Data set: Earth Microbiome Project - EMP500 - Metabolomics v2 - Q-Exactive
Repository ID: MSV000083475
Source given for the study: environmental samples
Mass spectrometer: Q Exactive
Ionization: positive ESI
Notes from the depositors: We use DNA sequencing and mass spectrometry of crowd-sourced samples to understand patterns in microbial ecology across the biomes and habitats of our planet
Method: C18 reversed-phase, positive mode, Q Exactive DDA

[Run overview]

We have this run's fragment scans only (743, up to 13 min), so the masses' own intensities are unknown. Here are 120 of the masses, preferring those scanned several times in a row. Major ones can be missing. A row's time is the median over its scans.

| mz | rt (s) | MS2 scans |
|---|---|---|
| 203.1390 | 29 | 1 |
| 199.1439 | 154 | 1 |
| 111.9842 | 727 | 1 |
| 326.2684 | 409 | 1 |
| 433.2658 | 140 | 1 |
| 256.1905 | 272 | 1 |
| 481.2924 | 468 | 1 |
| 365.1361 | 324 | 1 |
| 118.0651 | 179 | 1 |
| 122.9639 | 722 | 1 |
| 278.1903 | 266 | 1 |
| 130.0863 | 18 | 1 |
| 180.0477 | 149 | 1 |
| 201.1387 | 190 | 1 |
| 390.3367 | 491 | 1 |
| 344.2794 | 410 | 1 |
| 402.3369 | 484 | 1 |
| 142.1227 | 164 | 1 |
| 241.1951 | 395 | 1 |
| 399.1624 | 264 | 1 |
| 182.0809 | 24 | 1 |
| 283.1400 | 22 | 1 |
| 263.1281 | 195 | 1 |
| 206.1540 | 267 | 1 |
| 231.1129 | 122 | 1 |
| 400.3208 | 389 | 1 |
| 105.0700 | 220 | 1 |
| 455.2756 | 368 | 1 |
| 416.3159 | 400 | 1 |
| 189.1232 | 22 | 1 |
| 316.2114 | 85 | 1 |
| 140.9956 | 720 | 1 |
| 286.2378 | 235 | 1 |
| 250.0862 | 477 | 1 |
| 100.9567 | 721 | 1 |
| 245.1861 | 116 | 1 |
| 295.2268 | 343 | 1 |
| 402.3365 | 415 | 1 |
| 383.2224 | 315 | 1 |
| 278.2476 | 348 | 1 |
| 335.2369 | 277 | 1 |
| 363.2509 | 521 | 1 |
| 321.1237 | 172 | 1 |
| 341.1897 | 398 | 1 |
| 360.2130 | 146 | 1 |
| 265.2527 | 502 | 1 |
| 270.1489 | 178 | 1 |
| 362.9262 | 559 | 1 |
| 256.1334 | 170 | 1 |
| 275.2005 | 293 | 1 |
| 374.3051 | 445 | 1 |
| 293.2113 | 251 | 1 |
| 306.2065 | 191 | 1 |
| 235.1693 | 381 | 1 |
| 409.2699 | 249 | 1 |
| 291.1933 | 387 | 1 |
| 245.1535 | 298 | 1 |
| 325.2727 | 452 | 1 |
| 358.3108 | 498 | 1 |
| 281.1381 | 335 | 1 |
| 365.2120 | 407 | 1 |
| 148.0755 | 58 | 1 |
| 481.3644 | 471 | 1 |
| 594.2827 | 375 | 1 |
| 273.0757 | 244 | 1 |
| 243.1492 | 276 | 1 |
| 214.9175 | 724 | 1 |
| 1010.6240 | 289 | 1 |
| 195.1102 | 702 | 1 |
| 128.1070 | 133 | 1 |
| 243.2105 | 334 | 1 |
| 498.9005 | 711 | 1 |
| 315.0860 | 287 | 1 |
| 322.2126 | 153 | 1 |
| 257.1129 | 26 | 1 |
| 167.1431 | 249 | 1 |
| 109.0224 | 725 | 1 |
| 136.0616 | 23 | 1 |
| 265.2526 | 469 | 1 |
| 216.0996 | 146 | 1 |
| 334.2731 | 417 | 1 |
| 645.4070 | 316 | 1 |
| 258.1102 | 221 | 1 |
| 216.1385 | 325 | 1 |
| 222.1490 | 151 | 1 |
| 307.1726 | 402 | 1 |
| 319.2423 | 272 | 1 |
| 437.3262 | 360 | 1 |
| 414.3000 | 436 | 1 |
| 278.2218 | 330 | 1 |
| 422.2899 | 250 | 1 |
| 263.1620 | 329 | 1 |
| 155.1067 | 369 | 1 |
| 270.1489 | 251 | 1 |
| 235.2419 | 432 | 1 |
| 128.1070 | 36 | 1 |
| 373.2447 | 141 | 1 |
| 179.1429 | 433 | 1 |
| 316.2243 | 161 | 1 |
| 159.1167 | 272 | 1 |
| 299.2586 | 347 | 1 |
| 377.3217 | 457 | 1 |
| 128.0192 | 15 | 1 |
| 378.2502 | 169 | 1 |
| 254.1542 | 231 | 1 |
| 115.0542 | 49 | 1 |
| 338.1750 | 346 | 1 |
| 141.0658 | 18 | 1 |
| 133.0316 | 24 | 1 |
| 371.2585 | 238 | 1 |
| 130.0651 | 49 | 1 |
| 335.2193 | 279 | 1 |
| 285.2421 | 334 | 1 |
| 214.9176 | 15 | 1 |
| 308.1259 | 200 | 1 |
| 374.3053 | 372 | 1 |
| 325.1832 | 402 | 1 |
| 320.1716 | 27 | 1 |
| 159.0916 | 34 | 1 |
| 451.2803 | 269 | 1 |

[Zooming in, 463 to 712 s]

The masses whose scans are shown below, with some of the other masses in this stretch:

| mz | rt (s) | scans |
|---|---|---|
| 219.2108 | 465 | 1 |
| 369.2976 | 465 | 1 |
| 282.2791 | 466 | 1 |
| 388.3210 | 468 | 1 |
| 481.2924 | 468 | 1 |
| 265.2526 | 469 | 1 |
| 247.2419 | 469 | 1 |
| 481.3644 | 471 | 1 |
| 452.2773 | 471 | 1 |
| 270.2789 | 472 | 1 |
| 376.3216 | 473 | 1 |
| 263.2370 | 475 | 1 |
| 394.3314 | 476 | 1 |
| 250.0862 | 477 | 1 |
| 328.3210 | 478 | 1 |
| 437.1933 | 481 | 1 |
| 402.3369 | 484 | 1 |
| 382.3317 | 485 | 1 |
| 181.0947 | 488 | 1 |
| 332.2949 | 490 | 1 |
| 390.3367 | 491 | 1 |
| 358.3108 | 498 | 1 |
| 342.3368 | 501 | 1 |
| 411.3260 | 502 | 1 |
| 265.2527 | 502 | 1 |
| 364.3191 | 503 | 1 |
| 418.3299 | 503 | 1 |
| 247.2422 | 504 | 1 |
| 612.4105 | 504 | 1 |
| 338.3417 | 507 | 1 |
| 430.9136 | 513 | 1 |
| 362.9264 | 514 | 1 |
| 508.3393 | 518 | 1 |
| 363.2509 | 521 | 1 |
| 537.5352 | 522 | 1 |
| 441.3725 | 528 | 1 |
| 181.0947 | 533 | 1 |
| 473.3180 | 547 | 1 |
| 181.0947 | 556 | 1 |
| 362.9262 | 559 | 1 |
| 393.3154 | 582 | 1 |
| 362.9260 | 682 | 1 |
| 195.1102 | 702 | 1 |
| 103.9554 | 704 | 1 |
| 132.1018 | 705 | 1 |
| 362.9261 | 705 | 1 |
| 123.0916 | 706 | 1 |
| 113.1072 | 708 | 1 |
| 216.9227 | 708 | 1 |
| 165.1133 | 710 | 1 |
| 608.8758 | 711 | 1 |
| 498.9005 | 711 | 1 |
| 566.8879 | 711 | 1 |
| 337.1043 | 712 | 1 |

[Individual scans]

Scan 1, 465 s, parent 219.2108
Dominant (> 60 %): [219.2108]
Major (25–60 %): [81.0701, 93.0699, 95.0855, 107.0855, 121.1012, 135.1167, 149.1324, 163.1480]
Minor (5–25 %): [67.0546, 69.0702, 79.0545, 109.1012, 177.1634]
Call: The ion is C16H27+. (p = 1.00).
Annotated peaks: 219.2108 precursor; 177.1634 C13H21+; 163.1480 C12H19+; 149.1324 C11H17+; 135.1167 C10H15+; 121.1012 C9H13+; 109.1012 C8H13+; 107.0855 C8H11+; 95.0855 C7H11+; 93.0699 C7H9+; 81.0701 C6H9+; 79.0545 C6H7+; 69.0702 C5H9+; 67.0546 C5H7+

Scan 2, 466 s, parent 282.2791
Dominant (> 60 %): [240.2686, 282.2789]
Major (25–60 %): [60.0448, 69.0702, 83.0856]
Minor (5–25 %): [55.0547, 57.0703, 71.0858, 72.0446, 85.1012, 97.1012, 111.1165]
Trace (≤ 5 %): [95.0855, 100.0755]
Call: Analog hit: N-(10-hydroxy-10-methylundecyl)acetamide | CC(=O)NCCCCCCCCCC(C)(C)O | [M+H-H2O]+ | delta +56.0626 | +C4H8. That gives C18H36NO+.
Annotated peaks: 282.2789 precursor; 240.2686 C16H34N+; 111.1165 C8H15+; 100.0755 C5H10NO+; 97.1012 C7H13+; 85.1012 C6H13+; 83.0856 C6H11+; 72.0446 C3H6NO+; 71.0858 C5H11+; 69.0702 C5H9+; 60.0448 C2H6NO+; 57.0703 C4H9+; 55.0547 C4H7+

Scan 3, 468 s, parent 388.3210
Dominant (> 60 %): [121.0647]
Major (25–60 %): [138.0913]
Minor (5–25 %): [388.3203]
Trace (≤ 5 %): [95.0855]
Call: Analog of FA 18:1 amide of tyramine; mass difference -14.0157, -CH2. Formula C25H41NO2, [M+H]+. Most simply one CH2 fewer (demethylated form or lower homolog), position undetermined.
Annotated peaks: 388.3203 precursor; 138.0913 C8H12NO+; 121.0647 C8H9O+; 95.0855 C7H11+

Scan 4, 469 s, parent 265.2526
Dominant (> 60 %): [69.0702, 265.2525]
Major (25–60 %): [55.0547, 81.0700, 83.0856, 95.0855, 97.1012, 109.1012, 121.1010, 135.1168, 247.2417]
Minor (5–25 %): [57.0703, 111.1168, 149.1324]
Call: C18H34O2, seen as [M+H-H2O]+: FA 18:1.
Annotated peaks: 265.2525 precursor; 247.2417 C18H31+; 149.1324 C11H17+; 135.1168 C10H15+; 121.1010 C9H13+; 111.1168 C8H15+; 109.1012 C8H13+; 97.1012 C7H13+; 95.0855 C7H11+; 83.0856 C6H11+; 81.0700 C6H9+; 69.0702 C5H9+; 57.0703 C4H9+; 55.0547 C4H7+

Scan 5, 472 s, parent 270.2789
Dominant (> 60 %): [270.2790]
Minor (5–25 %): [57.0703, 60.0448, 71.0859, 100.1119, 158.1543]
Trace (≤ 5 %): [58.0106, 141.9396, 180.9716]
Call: Ion C17H36NO+, likely [M+H]+ of C17H35NO; structure open. (p = 0.93).
Annotated peaks: 270.2790 precursor; 158.1543 C9H20NO+; 100.1119 C6H14N+; 71.0859 C5H11+; 60.0448 C2H6NO+; 57.0703 C4H9+
Structure candidates for C17H35NO [M+H]+, most likely first: 0.28 N,N-bis(2-ethylhexyl)formamide, CCCCC(CC)CN(C=O)CC(CC)CCCC; 0.06 N,N-dioctylformamide, CCCCCCCCN(C=O)CCCCCCCC; 0.04 N-octylnonanamide, CCCCCCCCNC(=O)CCCCCCCC; 0.62 none of these

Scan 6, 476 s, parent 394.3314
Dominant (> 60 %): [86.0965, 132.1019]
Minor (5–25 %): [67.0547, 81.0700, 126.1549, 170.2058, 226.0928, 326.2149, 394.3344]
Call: FA 18:2 amide of leucine, C24H43NO3, [M+H]+ (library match).
Annotated peaks: 394.3344 precursor; 132.1019 C6H14NO2+; 86.0965 C5H12N+; 81.0700 C6H9+; 67.0547 C5H7+

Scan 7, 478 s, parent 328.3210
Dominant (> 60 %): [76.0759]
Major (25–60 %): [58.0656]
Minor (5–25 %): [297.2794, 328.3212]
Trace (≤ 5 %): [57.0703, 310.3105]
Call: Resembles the [M+H]+ spectrum of Thr-C17:0 (CCCCCCCCCCCCCCCCC(=O)NC(C(=O)O)C(C)O, m/z 372.3108); the precursor differs by -CO2. So [M+H]+ of C20H41NO2. Suggests a carboxyl group missing. The formula is firmer than the structure.
Annotated peaks: 328.3212 precursor; 310.3105 C20H40NO+; 76.0759 C3H10NO+; 58.0656 C3H8N+

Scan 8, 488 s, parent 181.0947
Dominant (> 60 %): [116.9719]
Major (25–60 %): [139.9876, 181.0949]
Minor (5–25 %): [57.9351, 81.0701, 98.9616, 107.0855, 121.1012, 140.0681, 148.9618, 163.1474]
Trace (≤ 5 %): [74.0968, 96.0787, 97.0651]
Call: Best ion formula, uncertain: C7H14N2NaO2+. This spectrum alone may not be enough to confirm it. Much of the strong signal is not assigned to this ion.

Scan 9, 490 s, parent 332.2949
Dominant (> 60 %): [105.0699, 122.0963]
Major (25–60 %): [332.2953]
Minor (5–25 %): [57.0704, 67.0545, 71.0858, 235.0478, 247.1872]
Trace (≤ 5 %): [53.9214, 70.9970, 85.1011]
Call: Ion C22H38NO+, likely [M+H]+ of C22H37NO; structure open. (p = 0.98).
Annotated peaks: 332.2953 precursor; 122.0963 C8H12N+; 105.0699 C8H9+; 85.1011 C6H13+; 71.0858 C5H11+; 67.0545 C5H7+; 57.0704 C4H9+

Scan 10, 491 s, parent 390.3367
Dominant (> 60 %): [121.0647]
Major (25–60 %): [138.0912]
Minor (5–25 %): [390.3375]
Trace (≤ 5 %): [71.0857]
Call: Ion C25H44NO2+, likely [M+H]+ of C25H43NO2; structure open. (p = 0.98). Class: Phenols.
Annotated peaks: 390.3375 precursor; 138.0912 C8H12NO+; 121.0647 C8H9O+

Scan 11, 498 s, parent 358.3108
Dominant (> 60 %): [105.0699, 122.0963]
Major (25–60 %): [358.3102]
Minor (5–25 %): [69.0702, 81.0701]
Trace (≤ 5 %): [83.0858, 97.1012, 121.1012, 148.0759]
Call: Ion C24H40NO+, likely [M+H]+ of C24H39NO; structure open. (p = 0.95).
Annotated peaks: 358.3102 precursor; 148.0759 C9H10NO+; 122.0963 C8H12N+; 105.0699 C8H9+; 81.0701 C6H9+; 69.0702 C5H9+

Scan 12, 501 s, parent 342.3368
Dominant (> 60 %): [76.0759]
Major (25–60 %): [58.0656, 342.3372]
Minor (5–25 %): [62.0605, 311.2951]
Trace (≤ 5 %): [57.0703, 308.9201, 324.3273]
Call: Ion C21H44NO2+, likely [M+H]+ of C21H43NO2; structure open. (p = 0.97). Class: Fatty Acyls.
Annotated peaks: 342.3372 precursor; 311.2951 C20H39O2+; 76.0759 C3H10NO+; 62.0605 C2H8NO+; 58.0656 C3H8N+; 57.0703 C4H9+
Structure candidates for C21H43NO2 [M+H]+, most likely first: 0.48 N-(2-hydroxypropyl)octadecanamide, CCCCCCCCCCCCCCCCCC(=O)NCC(C)O; 0.52 none of these

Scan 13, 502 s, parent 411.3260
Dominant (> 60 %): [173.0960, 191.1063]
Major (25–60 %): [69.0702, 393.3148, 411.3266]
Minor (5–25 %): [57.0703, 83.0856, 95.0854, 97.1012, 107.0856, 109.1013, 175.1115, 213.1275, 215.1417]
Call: The ion is C28H43O2+. (p = 1.00).
Annotated peaks: 411.3266 precursor; 393.3148 C28H41O+; 213.1275 C15H17O+; 191.1063 C12H15O2+; 175.1115 C12H15O+; 173.0960 C12H13O+; 109.1013 C8H13+; 107.0856 C8H11+; 97.1012 C7H13+; 95.0854 C7H11+; 83.0856 C6H11+; 69.0702 C5H9+; 57.0703 C4H9+
Structure candidates, most likely first: 0.26 Ergosterol peroxide, CC(C)C(C)C=CC(C)C1CCC2C1(C)CCC1C23C=CC2(CC(O)CCC12C)OO3 as [M+H-H2O]+; 0.12 C=C(CCC(C)C1CCC2C3=C(CCC21C)C1(C)CCC(O)CC1=CC3=O)C(C)C as [M+H]+ (in silico); 0.62 none of these

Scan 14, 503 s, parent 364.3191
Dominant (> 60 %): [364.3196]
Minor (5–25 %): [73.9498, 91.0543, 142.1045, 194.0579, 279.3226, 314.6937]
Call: Comes out with scan 12, and the two masses fit one molecule, C21H43NO2, as [M+H]+ there and [M+Na]+ here. That would make the ion C21H43NNaO2+.

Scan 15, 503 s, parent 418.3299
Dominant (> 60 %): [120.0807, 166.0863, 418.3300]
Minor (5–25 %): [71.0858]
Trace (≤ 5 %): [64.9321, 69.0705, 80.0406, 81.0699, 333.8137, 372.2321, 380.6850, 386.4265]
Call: By mass alone: 166.0863 C9H12NO2+, 120.0807 C8H10N+, 71.0858 C5H11+. Possible markers: 120.0807 (phenylalanine immonium).

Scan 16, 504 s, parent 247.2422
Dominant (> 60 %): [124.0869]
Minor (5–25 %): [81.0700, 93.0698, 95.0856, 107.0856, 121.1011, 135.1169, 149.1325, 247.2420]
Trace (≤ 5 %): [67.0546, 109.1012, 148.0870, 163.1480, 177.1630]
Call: The ion is C18H31+. Much of the strong signal is not assigned to this ion.

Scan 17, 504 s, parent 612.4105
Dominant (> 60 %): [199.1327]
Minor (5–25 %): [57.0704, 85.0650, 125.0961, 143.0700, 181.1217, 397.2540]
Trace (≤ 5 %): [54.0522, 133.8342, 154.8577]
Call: Ion C33H58NO9+, likely [M+NH4]+ of C33H54O9; structure open. (p = 0.96). Class: Macrolides and analogues.
Annotated peaks: 199.1327 C11H19O3+; 181.1217 C11H17O2+; 143.0700 C7H11O3+; 125.0961 C8H13O+; 85.0650 C5H9O+; 57.0704 C4H9+
Structure candidates for C33H54O9 [M+NH4]+, most likely first: 0.16 CCC1CC2CCC(O2)C(C)C(=O)OC(CC)CC2CCC(O2)C(C)C(=O)OC(CC)CC2CCC(O2)C(C)C(=O)O1 (in silico); 0.84 none of these

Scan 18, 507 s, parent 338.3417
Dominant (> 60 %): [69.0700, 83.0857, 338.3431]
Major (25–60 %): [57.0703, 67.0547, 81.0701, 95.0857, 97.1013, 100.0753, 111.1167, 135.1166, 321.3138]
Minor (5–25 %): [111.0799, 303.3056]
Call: Tentative: FA 22:1 amide (C22H43NO, [M+H]+). Double-bond position and branching are not determined. Class: fatty acid amide.
Annotated peaks: 338.3431 precursor; 303.3056 C22H39+; 135.1166 C10H15+; 111.1167 C8H15+; 111.0799 C7H11O+; 100.0753 C5H10NO+; 97.1013 C7H13+; 95.0857 C7H11+; 83.0857 C6H11+; 81.0701 C6H9+; 69.0700 C5H9+; 67.0547 C5H7+; 57.0703 C4H9+

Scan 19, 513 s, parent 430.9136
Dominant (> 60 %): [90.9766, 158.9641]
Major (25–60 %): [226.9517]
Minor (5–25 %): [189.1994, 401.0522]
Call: Likely salt cluster ion. (p = 0.84)

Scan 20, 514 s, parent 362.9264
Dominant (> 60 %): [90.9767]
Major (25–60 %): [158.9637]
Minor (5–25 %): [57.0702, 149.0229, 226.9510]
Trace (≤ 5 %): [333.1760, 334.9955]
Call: Likely salt cluster ion. (p = 0.94)

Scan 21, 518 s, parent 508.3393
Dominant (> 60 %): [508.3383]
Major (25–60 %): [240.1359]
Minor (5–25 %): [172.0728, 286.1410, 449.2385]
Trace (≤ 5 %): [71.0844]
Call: Formula candidates: C25H51NO7P+, score 0.18.

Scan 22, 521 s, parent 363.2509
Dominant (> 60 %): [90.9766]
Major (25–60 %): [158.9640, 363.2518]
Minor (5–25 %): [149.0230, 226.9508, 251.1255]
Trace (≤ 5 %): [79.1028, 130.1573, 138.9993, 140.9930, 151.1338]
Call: The ion is C20H36NaO4+. Much of the strong signal is not assigned to this ion.

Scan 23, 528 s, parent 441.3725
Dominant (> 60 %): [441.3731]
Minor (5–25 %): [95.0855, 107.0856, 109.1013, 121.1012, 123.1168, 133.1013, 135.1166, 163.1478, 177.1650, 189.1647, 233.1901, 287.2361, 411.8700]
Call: The ion is C30H49O2+. (p = 1.00). Class: Prenol lipids.
Annotated peaks: 441.3731 precursor; 287.2361 C20H31O+; 233.1901 C16H25O+; 189.1647 C14H21+; 163.1478 C12H19+; 135.1166 C10H15+; 133.1013 C10H13+; 123.1168 C9H15+; 121.1012 C9H13+; 109.1013 C8H13+; 107.0856 C8H11+; 95.0855 C7H11+
Structure candidates for C30H48O2 [M+H]+, most likely first: 0.25 11-oxo-beta-amyrin, CC1(C)CCC2(C)CCC3(C)C(=CC(=O)C4C5(C)CCC(O)C(C)(C)C5CCC43C)C2C1; 0.14 11-oxo-alpha-amyrin, CC1CCC2(C)CCC3(C)C(=CC(=O)C4C5(C)CCC(O)C(C)(C)C5CCC43C)C2C1C; 0.06 CC1(CO)CCC2(C)CCC3(C)C(=C2C1)C=CC1C2(C)CCC(O)C(C)(C)C2CCC13C; 0.05 C=C1C=C2C3CC(C)(C)CCC3(CO)CCC2C2(C)CCC3C(C)(C)C(O)CCC3(C)C12; 0.03 Soyaspongenol C, CC1(C)C=CC2(C)CCC3(C)C(=CCC4C5(C)CCC(O)C(C)(CO)C5CCC43C)C2C1; 0.47 none of these

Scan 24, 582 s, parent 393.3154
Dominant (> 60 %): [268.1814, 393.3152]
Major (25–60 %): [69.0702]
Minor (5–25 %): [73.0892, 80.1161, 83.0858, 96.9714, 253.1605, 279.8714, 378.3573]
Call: The ion is C28H41O+. (p = 0.91). Class: Steroids and steroid derivatives.
Annotated peaks: 393.3152 precursor; 268.1814 C19H24O+•; 83.0858 C6H11+; 69.0702 C5H9+
Structure candidates for C28H40O [M+H]+, most likely first: 0.10 CC(C)C(C)C=CC(C)C1CC=C2C3=C(CCC21C)C1(C)CCC(=O)C=C1CC3 (in silico); 0.90 none of these

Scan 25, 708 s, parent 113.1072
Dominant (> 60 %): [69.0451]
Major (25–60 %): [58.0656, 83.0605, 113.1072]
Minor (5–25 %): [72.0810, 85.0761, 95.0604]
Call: Ion C6H13N2+, likely [M+H]+ of C6H12N2; structure open. (p = 0.80). Class: Organonitrogen compounds.
Annotated peaks: 113.1072 precursor; 85.0761 C4H9N2+; 83.0605 C4H7N2+; 72.0810 C4H10N+; 69.0451 C3H5N2+; 58.0656 C3H8N+
Structure candidates for C6H13N2 [M]+, most likely first: 0.15 cyanomethyl-ethyl-dimethylazanium, CC[N+](C)(C)CC#N; 0.85 none of these

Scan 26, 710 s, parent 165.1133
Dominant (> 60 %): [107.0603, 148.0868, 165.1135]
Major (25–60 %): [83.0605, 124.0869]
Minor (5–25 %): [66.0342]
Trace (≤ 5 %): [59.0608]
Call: The ion is C8H13N4+. (p = 1.00).
Annotated peaks: 165.1135 precursor; 148.0868 C8H10N3+; 124.0869 C6H10N3+; 107.0603 C6H7N2+; 83.0605 C4H7N2+; 66.0342 C4H4N+; 59.0608 C2H7N2+

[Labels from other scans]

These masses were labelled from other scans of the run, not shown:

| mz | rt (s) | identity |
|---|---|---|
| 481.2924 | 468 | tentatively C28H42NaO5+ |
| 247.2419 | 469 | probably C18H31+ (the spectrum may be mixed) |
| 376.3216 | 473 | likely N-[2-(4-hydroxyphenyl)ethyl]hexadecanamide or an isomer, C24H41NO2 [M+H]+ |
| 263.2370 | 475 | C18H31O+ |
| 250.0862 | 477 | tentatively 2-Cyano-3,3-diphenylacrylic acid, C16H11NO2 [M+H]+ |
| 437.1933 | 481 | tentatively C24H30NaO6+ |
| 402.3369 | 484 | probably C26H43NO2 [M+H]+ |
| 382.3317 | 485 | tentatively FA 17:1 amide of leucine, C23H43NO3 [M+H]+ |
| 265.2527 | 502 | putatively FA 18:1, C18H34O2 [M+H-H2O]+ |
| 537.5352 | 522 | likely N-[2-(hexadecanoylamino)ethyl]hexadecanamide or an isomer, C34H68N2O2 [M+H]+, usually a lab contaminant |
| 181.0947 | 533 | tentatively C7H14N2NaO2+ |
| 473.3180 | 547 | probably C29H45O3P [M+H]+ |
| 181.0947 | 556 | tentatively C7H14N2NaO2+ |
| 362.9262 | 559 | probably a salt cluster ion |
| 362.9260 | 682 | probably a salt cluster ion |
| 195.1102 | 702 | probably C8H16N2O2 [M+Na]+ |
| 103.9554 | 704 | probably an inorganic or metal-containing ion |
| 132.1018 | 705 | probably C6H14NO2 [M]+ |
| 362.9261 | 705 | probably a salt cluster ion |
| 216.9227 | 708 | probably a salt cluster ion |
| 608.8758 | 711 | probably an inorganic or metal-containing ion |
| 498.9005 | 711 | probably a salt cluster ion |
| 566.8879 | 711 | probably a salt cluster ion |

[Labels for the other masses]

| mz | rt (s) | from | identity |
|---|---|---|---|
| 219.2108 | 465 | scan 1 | C16H27+ |
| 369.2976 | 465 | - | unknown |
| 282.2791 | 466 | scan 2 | C18H36NO+ |
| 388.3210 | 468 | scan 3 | probably C25H41NO2 [M+H]+ |
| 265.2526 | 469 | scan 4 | putatively FA 18:1, C18H34O2 [M+H-H2O]+ |
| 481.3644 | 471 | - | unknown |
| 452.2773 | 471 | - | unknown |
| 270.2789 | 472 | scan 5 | probably C17H35NO [M+H]+ |
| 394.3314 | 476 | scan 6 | putatively FA 18:2 amide of leucine, C24H43NO3 [M+H]+ |
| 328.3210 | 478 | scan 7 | probably C20H41NO2 [M+H]+ |
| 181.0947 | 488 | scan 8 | tentatively C7H14N2NaO2+ (the spectrum may be mixed) |
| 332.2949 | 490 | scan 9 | probably C22H37NO [M+H]+ |
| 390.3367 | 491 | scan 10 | probably C25H43NO2 [M+H]+ |
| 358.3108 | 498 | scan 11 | probably C24H39NO [M+H]+ |
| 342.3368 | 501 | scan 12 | probably C21H43NO2 [M+H]+ |
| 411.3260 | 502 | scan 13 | C28H43O2+ |
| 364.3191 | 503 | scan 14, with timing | probably [M+Na]+ of the molecule that gives 342.3368 (C21H43NO2) |
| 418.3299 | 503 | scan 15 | unknown |
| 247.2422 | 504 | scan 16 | probably C18H31+ (the spectrum may be mixed) |
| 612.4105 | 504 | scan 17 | probably C33H54O9 [M+NH4]+ |
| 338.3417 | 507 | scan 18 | tentatively FA 22:1 amide or an isomer, C22H43NO [M+H]+, usually a lab contaminant |
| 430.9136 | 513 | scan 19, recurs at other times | probably a salt cluster ion (perhaps background, or a peak's tail) |
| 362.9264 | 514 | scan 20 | probably a salt cluster ion |
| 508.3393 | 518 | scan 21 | unknown |
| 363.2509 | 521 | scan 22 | probably C20H36NaO4+ (the spectrum may be mixed) |
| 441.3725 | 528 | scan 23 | C30H49O2+ |
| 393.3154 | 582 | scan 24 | C28H41O+ |
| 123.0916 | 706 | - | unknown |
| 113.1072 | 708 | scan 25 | probably C6H12N2 [M+H]+ |
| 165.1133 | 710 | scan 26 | C8H13N4+ |
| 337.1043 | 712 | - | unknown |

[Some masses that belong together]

- At 501 s, 2 masses probably come from one molecule, C21H43NO2: 342.3368 [M+H]+ and 364.3191 [M+Na]+.